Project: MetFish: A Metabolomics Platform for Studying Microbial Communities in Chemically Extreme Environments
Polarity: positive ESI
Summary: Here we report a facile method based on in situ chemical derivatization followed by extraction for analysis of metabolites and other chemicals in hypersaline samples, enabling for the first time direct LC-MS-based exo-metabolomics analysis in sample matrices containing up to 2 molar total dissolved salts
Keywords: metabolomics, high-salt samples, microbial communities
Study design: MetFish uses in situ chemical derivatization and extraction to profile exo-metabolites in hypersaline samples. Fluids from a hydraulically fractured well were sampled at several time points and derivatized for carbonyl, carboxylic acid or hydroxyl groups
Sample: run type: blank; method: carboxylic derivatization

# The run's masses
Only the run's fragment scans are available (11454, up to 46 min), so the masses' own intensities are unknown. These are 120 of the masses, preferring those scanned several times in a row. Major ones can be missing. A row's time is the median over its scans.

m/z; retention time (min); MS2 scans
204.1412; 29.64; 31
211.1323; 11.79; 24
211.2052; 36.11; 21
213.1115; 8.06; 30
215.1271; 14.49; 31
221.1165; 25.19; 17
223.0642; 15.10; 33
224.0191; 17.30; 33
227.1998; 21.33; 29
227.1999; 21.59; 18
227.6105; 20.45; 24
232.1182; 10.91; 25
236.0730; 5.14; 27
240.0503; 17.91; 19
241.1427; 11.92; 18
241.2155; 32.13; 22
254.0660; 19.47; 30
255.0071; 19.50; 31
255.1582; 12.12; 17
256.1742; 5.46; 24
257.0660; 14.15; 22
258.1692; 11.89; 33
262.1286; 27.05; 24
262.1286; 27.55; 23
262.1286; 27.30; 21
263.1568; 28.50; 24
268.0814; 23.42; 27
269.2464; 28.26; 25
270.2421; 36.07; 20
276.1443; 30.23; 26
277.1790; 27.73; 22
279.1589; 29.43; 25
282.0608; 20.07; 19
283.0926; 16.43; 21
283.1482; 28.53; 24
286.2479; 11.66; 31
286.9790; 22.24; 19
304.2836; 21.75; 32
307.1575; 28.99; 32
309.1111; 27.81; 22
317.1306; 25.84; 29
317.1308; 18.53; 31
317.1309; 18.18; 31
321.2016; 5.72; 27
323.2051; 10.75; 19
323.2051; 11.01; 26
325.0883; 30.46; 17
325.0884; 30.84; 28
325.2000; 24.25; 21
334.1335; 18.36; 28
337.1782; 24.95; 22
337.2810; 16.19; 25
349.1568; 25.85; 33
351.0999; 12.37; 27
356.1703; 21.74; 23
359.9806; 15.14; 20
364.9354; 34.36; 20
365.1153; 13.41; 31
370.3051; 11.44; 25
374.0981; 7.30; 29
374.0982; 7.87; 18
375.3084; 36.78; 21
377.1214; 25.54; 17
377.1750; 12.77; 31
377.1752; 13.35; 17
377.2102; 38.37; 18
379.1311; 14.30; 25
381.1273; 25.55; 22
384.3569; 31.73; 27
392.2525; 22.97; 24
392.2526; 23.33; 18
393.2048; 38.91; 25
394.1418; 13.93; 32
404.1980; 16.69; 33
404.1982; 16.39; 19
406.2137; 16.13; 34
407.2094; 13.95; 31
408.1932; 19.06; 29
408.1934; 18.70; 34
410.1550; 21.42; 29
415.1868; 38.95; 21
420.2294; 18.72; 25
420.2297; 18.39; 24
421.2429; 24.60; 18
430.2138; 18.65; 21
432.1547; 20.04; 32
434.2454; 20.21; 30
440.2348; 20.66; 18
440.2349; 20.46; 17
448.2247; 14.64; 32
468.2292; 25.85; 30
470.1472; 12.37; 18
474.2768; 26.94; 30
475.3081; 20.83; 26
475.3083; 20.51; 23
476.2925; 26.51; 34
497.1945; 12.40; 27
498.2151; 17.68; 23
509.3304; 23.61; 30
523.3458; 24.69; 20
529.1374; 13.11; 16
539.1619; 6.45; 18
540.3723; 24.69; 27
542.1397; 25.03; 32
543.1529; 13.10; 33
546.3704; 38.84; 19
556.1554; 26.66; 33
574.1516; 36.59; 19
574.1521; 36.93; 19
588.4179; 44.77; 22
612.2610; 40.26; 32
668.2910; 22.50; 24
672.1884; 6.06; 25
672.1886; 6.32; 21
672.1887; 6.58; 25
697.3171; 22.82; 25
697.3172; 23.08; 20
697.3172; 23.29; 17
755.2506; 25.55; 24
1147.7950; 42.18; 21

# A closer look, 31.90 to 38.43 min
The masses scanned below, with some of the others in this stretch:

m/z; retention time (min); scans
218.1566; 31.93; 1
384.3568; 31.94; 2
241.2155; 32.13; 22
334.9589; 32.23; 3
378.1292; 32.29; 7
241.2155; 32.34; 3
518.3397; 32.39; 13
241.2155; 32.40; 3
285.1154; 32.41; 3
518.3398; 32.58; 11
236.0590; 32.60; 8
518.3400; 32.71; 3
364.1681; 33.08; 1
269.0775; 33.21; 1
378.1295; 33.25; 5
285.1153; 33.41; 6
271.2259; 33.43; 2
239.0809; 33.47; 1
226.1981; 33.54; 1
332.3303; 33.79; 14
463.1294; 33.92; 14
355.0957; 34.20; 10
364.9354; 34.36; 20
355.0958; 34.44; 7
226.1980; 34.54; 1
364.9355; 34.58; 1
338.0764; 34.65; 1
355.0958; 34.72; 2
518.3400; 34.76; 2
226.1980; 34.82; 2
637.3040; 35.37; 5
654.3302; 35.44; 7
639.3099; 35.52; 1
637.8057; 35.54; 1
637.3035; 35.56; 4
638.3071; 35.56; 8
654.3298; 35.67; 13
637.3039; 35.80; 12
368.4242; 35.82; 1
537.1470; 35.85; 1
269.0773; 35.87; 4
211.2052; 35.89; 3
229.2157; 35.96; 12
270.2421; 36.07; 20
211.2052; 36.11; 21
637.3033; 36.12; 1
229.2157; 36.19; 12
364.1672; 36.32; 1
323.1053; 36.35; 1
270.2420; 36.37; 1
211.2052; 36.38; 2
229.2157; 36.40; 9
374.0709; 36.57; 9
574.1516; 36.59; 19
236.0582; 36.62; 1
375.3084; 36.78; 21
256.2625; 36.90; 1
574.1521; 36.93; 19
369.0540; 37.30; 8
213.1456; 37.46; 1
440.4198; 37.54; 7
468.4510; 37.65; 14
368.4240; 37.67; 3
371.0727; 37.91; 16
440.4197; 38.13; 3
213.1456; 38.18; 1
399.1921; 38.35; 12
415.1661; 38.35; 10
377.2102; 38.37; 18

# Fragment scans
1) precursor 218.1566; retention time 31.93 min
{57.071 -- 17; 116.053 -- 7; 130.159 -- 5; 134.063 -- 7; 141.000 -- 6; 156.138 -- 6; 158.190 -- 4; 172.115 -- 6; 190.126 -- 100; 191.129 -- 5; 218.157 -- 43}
[M+H]+ of C11H23NOS; best candidate, uncertain: O-ethyl N,N-dibutylcarbamothioate, CCCCN(CCCC)C(=S)OCC. Likely class: Organonitrogen compounds.
Ranked candidates for C11H23NOS [M+H]+:
- O-ethyl N,N-dibutylcarbamothioate, CCCCN(CCCC)C(=S)OCC: 59%
- Butylate, CCSC(=O)N(CC(C)C)CC(C)C: 9%
- O-ethyl N,N-bis(2-methylpropyl)carbamothioate, CCOC(=S)N(CC(C)C)CC(C)C: 4%
- S-ethyl N,N-dibutylcarbamothioate, CCCCN(CCCC)C(=O)SCC: 4%
- not listed: 24%
Fragment ions:
- 57.071 = C4H9+
- 116.053 = C5H10NS+
- 130.159 = C8H20N+ (C3H4OS lost)
- 134.063 = C5H12NOS+ (C6H12 lost)
- 156.138 = C9H18NO+ (C2H6S lost)
- 158.190 = C10H24N+ (COS lost)
- 172.115 = C9H18NS+ (C2H6O lost)
- 190.126 = C9H20NOS+ (C2H4 lost)
- 218.157 = precursor

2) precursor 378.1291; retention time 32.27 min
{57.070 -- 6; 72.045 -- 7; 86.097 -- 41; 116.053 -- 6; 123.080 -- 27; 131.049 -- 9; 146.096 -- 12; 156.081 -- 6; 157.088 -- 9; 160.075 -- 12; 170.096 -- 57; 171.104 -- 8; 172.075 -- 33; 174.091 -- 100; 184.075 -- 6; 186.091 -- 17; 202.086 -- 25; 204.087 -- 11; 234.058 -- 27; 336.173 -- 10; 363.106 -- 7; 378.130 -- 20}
Ranked ion formulas (unconfirmed): C18H24N3O2S2+, score 0.68. If right, neutral C18H23N3O2S2, [M+H]+. If C18H24N3O2S2+: fragments: 234.058 C12H12NO2S+, 204.087 C9H18NS2+, 202.086 C12H12NO2+, 186.091 C12H12NO+, 184.075 C12H10NO+, 174.091 C11H12NO+, 172.075 C11H10NO+, 170.096 C12H12N+, 160.075 C10H10NO+, 156.081 C11H10N+, 146.096 C10H12N+, 131.049 C9H7O+, 123.080 C8H11O+, 116.053 C5H10NS+, 86.097 C5H12N+, 72.045 C3H6NO+, 57.070 C4H9+.

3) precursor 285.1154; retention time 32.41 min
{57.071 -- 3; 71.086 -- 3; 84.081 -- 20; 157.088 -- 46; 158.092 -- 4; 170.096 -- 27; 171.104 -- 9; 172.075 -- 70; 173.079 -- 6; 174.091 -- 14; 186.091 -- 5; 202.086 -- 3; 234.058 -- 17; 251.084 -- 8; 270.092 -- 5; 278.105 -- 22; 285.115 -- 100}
Reads as calcium adduct ion (CaC13H24NOCl+).

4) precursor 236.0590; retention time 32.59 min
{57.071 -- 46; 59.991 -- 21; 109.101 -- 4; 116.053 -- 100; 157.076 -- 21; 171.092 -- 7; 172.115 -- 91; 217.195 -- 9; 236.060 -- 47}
By mass alone: 171.092 C11H11N2+, 157.076 C10H9N2+.

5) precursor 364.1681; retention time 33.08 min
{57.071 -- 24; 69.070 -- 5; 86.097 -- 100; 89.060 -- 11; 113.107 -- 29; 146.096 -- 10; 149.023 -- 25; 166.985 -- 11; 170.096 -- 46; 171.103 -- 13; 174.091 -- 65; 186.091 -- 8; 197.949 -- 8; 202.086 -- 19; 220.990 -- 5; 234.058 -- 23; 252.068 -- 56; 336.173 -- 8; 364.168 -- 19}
[M+H]+ of C18H25N3O3S; a weak lead is CN(C)c1cccc2c(S(=O)(=O)NCCCCCC(N)=O)cccc12 or something close to it.
Fragment ions:
- 57.071 = C4H9+
- 69.070 = C5H9+
- 86.097 = C5H12N+
- 113.107 = C6H13N2+
- 146.096 = C10H12N+
- 149.023 = C8H5O3+
- 170.096 = C12H12N+
- 171.103 = C12H13N+•
- 174.091 = C11H12NO+
- 186.091 = C12H12NO+
- 202.086 = C12H12NO2+
- 234.058 = C12H12NO2S+
- 252.068 = C12H14NO3S+
- 336.173 = C17H26N3O2S+ (CO lost)
- 364.168 = precursor

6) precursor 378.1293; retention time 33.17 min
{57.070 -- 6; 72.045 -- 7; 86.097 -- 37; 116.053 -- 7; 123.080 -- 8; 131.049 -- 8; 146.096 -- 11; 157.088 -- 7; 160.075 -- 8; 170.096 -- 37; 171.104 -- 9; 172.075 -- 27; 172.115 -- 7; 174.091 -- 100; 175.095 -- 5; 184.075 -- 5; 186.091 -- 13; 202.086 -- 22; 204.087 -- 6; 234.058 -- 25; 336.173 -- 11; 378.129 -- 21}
Reads as calcium adduct ion (CaC14H25N3O5Na+).

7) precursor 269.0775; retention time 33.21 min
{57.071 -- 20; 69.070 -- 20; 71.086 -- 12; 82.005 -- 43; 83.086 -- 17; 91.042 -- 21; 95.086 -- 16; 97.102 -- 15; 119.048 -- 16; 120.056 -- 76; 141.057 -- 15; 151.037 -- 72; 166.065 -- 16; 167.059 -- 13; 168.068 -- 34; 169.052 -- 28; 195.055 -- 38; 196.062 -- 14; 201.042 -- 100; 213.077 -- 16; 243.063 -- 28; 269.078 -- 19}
Reads as calcium adduct ion (CaC8H18N2O4Na+).

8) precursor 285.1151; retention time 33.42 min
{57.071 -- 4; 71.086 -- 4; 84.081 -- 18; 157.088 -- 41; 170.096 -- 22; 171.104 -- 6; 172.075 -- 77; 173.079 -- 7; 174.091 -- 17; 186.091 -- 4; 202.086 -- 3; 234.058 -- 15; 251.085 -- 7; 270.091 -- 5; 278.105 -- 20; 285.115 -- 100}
Ranked ion formulas (unconfirmed): C17H18ClN2+, score 0.26. By mass alone: 170.096 C12H12N+, 84.081 C5H10N+, 71.086 C5H11+. Possible markers: 84.081 (lysine or pipecolate immonium).

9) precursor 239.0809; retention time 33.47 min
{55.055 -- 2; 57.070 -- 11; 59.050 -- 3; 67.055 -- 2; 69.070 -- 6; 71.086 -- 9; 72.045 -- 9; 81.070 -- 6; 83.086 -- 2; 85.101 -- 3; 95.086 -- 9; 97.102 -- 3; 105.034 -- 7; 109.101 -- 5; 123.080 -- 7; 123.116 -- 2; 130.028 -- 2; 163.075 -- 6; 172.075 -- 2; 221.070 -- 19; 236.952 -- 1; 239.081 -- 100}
Losses from the precursor: H2O to 221.070. By mass alone: 123.116 C9H15+, 123.080 C8H11O+, 85.101 C6H13+, 83.086 C6H11+, 81.070 C6H9+, 72.045 C3H6NO+, 71.086 C5H11+, 69.070 C5H9+, 67.055 C5H7+, 59.050 C3H7O+.

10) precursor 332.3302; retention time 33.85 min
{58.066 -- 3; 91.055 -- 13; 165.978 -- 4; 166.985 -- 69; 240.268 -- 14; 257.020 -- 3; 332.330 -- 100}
Composition C23H42N+; not identified further.

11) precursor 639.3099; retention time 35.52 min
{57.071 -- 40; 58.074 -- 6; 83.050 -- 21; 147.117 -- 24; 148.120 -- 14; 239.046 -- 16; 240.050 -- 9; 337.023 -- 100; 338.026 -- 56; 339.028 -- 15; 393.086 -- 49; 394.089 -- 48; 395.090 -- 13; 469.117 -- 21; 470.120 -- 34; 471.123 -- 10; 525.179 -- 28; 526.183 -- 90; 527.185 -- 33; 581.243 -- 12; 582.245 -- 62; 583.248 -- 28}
Tentative composition C33H51O8P2+. The selected precursor is its M+2 isotope peak.

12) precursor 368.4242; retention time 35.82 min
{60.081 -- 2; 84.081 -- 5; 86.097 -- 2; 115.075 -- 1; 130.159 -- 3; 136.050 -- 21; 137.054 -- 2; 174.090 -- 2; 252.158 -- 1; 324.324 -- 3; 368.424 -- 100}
By mass alone: 130.159 C8H20N+, 86.097 C5H12N+, 84.081 C5H10N+, 60.081 C3H10N+. Possible markers: 84.081 (lysine or pipecolate immonium).

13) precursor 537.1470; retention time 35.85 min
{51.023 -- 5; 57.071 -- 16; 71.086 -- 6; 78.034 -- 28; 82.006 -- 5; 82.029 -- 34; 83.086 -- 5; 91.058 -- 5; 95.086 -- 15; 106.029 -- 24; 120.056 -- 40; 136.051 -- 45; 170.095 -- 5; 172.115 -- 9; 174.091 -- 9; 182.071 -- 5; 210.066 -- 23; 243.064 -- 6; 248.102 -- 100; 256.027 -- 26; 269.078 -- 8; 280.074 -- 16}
By mass alone: 120.056 C6H6N3+, 95.086 C7H11+, 82.029 C4H4NO+, 78.034 C5H4N+, 71.086 C5H11+.

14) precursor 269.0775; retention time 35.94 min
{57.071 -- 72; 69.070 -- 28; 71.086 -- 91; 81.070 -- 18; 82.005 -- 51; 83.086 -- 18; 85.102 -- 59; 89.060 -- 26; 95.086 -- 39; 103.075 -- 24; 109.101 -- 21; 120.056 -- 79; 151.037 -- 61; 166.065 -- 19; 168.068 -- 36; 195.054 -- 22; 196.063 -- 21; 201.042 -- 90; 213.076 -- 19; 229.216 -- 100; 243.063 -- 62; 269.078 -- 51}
By mass alone: 120.056 C6H6N3+, 109.101 C8H13+, 103.075 C5H11O2+, 95.086 C7H11+, 89.060 C4H9O2+, 85.102 C6H13+, 83.086 C6H11+, 81.070 C6H9+, 71.086 C5H11+, 69.070 C5H9+. Possible markers: 89.060 (polyethylene glycol unit).

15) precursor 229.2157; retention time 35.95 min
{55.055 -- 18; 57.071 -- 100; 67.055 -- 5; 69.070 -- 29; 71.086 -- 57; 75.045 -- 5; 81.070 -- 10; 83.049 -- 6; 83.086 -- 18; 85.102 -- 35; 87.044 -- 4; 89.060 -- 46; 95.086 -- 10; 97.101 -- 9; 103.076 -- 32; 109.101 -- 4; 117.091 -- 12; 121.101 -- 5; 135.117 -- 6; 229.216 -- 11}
[M+H]+ of C14H28O2; a weak lead is Myristic acid, CCCCCCCCCCCCCC(=O)O or something close to it. Likely class: Fatty Acyls.
Ranked candidates for C14H28O2 [M+H]+:
- Myristic acid, CCCCCCCCCCCCCC(=O)O: 15%
- not listed: 85%
Fragment ions:
- 55.055 = C4H7+
- 57.071 = C4H9+
- 67.055 = C5H7+
- 69.070 = C5H9+
- 71.086 = C5H11+
- 75.045 = C3H7O2+
- 81.070 = C6H9+
- 83.049 = C5H7O+
- 83.086 = C6H11+
- 85.102 = C6H13+
- 87.044 = C4H7O2+
- 95.086 = C7H11+
- 97.101 = C7H13+
- 103.076 = C5H11O2+
- 109.101 = C8H13+
- 117.091 = C6H13O2+
- 121.101 = C9H13+
- 229.216 = precursor

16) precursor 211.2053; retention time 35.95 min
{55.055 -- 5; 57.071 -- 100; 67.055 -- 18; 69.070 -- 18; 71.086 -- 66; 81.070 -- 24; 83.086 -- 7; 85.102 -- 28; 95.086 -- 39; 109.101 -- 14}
[M+H-H2O]+ of C14H28O2; a weak lead is Myristic acid, CCCCCCCCCCCCCC(=O)O or something close to it. Likely class: Fatty Acyls.
Ranked candidates for C14H28O2 [M+H-H2O]+:
- Myristic acid, CCCCCCCCCCCCCC(=O)O: 34%
- 2-hydroxytetradecan-5-one, CCCCCCCCCC(=O)CCC(C)O: 8%
- 1-hydroxytetradecan-4-one, CCCCCCCCCCC(=O)CCCO: 5%
- not listed: 53%
Fragment ions:
- 55.055 = C4H7+
- 57.071 = C4H9+
- 67.055 = C5H7+
- 69.070 = C5H9+
- 71.086 = C5H11+
- 81.070 = C6H9+
- 83.086 = C6H11+
- 85.102 = C6H13+
- 95.086 = C7H11+
- 109.101 = C8H13+

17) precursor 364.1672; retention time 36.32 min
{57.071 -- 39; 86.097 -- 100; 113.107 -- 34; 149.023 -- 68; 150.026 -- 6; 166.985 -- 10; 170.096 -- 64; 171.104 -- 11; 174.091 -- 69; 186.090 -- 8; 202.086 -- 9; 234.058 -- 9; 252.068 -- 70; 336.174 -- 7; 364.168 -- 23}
Ranked ion formulas (unconfirmed): C18H26N3O3S+, score 0.72; C12H27N3NaO8+, score 0.17. If right, neutral C18H25N3O3S, [M+H]+. If C18H26N3O3S+: fragment formulas: 336.174 C17H26N3O2S+, 252.068 C12H14NO3S+, 234.058 C12H12NO2S+, 202.086 C12H12NO2+, 174.091 C11H12NO+, 170.096 C12H12N+, 149.023 C8H5O3+, 113.107 C6H13N2+, 86.097 C5H12N+, 57.071 C4H9+.

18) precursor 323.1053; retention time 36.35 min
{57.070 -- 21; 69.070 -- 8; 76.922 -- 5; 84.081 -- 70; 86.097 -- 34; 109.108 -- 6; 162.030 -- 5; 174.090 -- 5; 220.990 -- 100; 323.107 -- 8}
Tentative composition C15H19N2O4S+.
Fragment ions:
- 57.070 = C4H9+
- 69.070 = C5H9+
- 84.081 = C5H10N+
- 86.097 = C5H12N+
- 323.107 = precursor

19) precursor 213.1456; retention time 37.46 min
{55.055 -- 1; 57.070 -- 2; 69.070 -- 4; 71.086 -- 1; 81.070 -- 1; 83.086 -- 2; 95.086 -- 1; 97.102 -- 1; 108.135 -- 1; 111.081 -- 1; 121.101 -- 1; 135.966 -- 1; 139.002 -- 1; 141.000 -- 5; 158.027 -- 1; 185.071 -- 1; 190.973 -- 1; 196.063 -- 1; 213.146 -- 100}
By mass alone: 71.086 C5H11+.

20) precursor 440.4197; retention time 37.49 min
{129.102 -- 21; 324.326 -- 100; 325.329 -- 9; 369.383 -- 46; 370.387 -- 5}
Ranked ion formulas (unconfirmed): C26H54N3O2+, score 0.82. If right, neutral C26H53N3O2, [M+H]+. If C26H54N3O2+: peaks explained: 369.383 C23H49N2O+, 324.326 C21H42NO+, 129.102 C6H13N2O+.

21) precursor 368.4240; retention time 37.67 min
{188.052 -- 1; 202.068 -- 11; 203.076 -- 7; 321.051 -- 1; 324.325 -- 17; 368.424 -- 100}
Tentative composition C25H54N+. A better scan would help confirm this.

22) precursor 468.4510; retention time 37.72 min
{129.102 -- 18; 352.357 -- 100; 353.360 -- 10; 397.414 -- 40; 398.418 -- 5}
Ranked ion formulas (unconfirmed): C28H58N3O2+, score 0.74. If right, neutral C28H57N3O2, [M+H]+. If C28H58N3O2+: assigned product ions: 397.414 C25H53N2O+, 352.357 C23H46NO+, 129.102 C6H13N2O+.

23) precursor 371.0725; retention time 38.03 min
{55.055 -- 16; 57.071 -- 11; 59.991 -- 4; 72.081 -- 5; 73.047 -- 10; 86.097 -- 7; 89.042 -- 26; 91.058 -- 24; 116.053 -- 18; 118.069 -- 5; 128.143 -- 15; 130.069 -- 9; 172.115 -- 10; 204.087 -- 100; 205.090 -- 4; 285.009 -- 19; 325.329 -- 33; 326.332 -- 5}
By mass alone: 128.143 C8H18N+, 86.097 C5H12N+.

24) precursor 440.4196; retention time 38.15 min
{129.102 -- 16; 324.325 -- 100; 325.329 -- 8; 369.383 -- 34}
Ranked ion formulas (unconfirmed): C26H54N3O2+, score 0.82. If right, neutral C26H53N3O2, [M+H]+. If C26H54N3O2+: fragments: 369.383 C23H49N2O+, 324.325 C21H42NO+, 129.102 C6H13N2O+.

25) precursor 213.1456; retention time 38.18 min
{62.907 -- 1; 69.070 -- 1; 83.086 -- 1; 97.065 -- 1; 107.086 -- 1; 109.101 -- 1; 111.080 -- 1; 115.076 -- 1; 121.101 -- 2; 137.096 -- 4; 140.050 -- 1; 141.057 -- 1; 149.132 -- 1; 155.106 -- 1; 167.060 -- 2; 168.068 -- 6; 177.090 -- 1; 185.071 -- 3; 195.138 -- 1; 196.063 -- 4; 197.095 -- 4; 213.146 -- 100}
By mass alone: 137.096 C9H13O+.

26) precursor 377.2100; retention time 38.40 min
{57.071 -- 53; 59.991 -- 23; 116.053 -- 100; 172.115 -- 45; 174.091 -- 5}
Tentative composition C18H37N2S3+.
Fragment ions:
- 57.071 = C4H9+
- 59.991 = CH2NS+
- 116.053 = C5H10NS+
- 172.115 = C9H18NS+

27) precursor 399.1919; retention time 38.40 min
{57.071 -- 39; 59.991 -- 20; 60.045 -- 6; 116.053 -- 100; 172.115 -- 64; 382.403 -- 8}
Tentative composition C18H36N2NaS3+.
Ranked candidates for C18H36N2S3 [M+Na]+:
- dibutylcarbamothioyl N,N-dibutylcarbamodithioate, CCCCN(CCCC)C(=S)SC(=S)N(CCCC)CCCC: 30%
- not listed: 70%
Fragment ions:
- 57.071 = C4H9+
- 59.991 = CH2NS+
- 116.053 = C5H10NS+
- 172.115 = C9H18NS+

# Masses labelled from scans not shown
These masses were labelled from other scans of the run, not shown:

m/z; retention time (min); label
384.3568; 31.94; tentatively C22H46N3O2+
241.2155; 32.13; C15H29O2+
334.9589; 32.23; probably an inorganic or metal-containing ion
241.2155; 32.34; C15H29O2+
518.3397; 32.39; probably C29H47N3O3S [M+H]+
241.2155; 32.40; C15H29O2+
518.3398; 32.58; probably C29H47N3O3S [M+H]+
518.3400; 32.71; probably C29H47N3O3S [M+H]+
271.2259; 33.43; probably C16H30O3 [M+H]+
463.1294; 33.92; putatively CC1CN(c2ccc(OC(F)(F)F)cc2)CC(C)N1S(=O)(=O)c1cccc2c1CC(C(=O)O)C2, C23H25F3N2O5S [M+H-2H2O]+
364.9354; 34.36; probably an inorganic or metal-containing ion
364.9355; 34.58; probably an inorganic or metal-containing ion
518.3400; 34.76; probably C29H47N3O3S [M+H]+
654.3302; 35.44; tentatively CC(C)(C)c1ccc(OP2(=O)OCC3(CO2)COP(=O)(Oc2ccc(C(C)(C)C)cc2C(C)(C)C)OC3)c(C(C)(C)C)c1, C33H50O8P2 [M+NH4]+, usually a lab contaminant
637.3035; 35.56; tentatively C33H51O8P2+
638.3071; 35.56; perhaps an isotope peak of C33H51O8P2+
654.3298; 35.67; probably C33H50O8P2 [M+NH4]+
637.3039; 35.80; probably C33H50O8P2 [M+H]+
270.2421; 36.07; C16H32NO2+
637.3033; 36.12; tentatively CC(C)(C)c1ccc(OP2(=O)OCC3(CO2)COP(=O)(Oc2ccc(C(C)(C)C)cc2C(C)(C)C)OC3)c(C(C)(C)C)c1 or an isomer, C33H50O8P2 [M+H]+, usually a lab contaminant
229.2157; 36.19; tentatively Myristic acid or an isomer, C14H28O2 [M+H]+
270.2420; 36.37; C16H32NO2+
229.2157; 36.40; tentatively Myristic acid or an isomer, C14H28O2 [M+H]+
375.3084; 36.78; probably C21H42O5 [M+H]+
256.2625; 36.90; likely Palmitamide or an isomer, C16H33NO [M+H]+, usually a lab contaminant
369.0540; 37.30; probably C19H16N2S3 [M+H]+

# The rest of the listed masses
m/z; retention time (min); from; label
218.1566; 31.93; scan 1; tentatively O-ethyl N,N-dibutylcarbamothioate, C11H23NOS [M+H]+
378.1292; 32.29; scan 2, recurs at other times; unassigned (perhaps background, or a peak's tail)
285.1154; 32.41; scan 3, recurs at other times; probably a calcium adduct ion (perhaps background, or a peak's tail)
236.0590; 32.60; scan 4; unassigned
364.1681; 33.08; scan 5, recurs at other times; tentatively CN(C)c1cccc2c(S(=O)(=O)NCCCCCC(N)=O)cccc12 or an isomer, C18H25N3O3S [M+H]+ (perhaps background, or a peak's tail)
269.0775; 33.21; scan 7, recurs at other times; probably a calcium adduct ion (perhaps background, or a peak's tail)
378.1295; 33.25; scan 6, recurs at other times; probably a calcium adduct ion (perhaps background, or a peak's tail)
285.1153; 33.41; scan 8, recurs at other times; unassigned (perhaps background, or a peak's tail)
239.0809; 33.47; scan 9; unassigned
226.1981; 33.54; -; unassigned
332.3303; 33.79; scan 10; probably C23H42N+
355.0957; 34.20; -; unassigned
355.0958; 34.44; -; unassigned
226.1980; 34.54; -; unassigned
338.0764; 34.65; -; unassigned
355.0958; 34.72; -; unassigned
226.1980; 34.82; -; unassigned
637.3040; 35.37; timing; probably [M+H]+ of the molecule that gives 654.3302 (C33H50O8P2), usually a lab contaminant
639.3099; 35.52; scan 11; perhaps an isotope peak of C33H51O8P2+
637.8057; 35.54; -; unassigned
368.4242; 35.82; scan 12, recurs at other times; unassigned (perhaps background, or a peak's tail)
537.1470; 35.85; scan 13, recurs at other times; unassigned (perhaps background, or a peak's tail)
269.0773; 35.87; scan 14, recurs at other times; unassigned (perhaps background, or a peak's tail)
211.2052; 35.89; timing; probably [M+H-H2O]+ of the molecule that gives 229.2157 (tentatively Myristic acid or an isomer)
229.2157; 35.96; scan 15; tentatively Myristic acid or an isomer, C14H28O2 [M+H]+
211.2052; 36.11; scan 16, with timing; probably [M+H-H2O]+ of the molecule that gives 229.2157 (tentatively Myristic acid or an isomer)
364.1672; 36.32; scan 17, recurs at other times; unassigned (perhaps background, or a peak's tail)
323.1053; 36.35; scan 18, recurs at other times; tentatively C15H19N2O4S+ (perhaps background, or a peak's tail)
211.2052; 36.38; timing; probably [M+H-H2O]+ of the molecule that gives 229.2157 (tentatively Myristic acid or an isomer)
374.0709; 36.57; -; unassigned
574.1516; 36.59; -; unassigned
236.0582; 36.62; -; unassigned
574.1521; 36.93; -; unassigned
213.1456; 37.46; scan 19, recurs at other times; unassigned (perhaps background, or a peak's tail)
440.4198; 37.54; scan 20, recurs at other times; unassigned (perhaps background, or a peak's tail)
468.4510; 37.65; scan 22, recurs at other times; unassigned (perhaps background, or a peak's tail)
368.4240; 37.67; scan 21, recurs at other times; tentatively C25H54N+ (perhaps background, or a peak's tail)
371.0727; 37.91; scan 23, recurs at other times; unassigned (perhaps background, or a peak's tail)
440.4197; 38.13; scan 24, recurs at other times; unassigned (perhaps background, or a peak's tail)
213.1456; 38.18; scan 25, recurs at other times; unassigned (perhaps background, or a peak's tail)
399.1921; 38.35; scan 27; tentatively C18H36N2NaS3+
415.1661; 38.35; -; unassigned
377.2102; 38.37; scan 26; tentatively C18H37N2S3+

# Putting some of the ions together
- At 35.44 min, 2 masses probably come from one molecule, tentatively CC(C)(C)c1ccc(OP2(=O)OCC3(CO2)COP(=O)(Oc2ccc(C(C)(C)C)cc2C(C)(C)C)OC3)c(C(C)(C)C)c1 (C33H50O8P2), usually a lab contaminant: 654.3302 [M+NH4]+ and 637.3040 [M+H]+.
- At 35.96 min, 2 masses probably come from one molecule, tentatively Myristic acid or an isomer (C14H28O2): 229.2157 [M+H]+ and 211.2052 [M+H-H2O]+.
- At 36.19 min, 2 masses probably come from one molecule, tentatively Myristic acid or an isomer (C14H28O2): 229.2157 [M+H]+ and 211.2052 [M+H-H2O]+.
- At 36.40 min, 2 masses probably come from one molecule, tentatively Myristic acid or an isomer (C14H28O2): 229.2157 [M+H]+ and 211.2052 [M+H-H2O]+.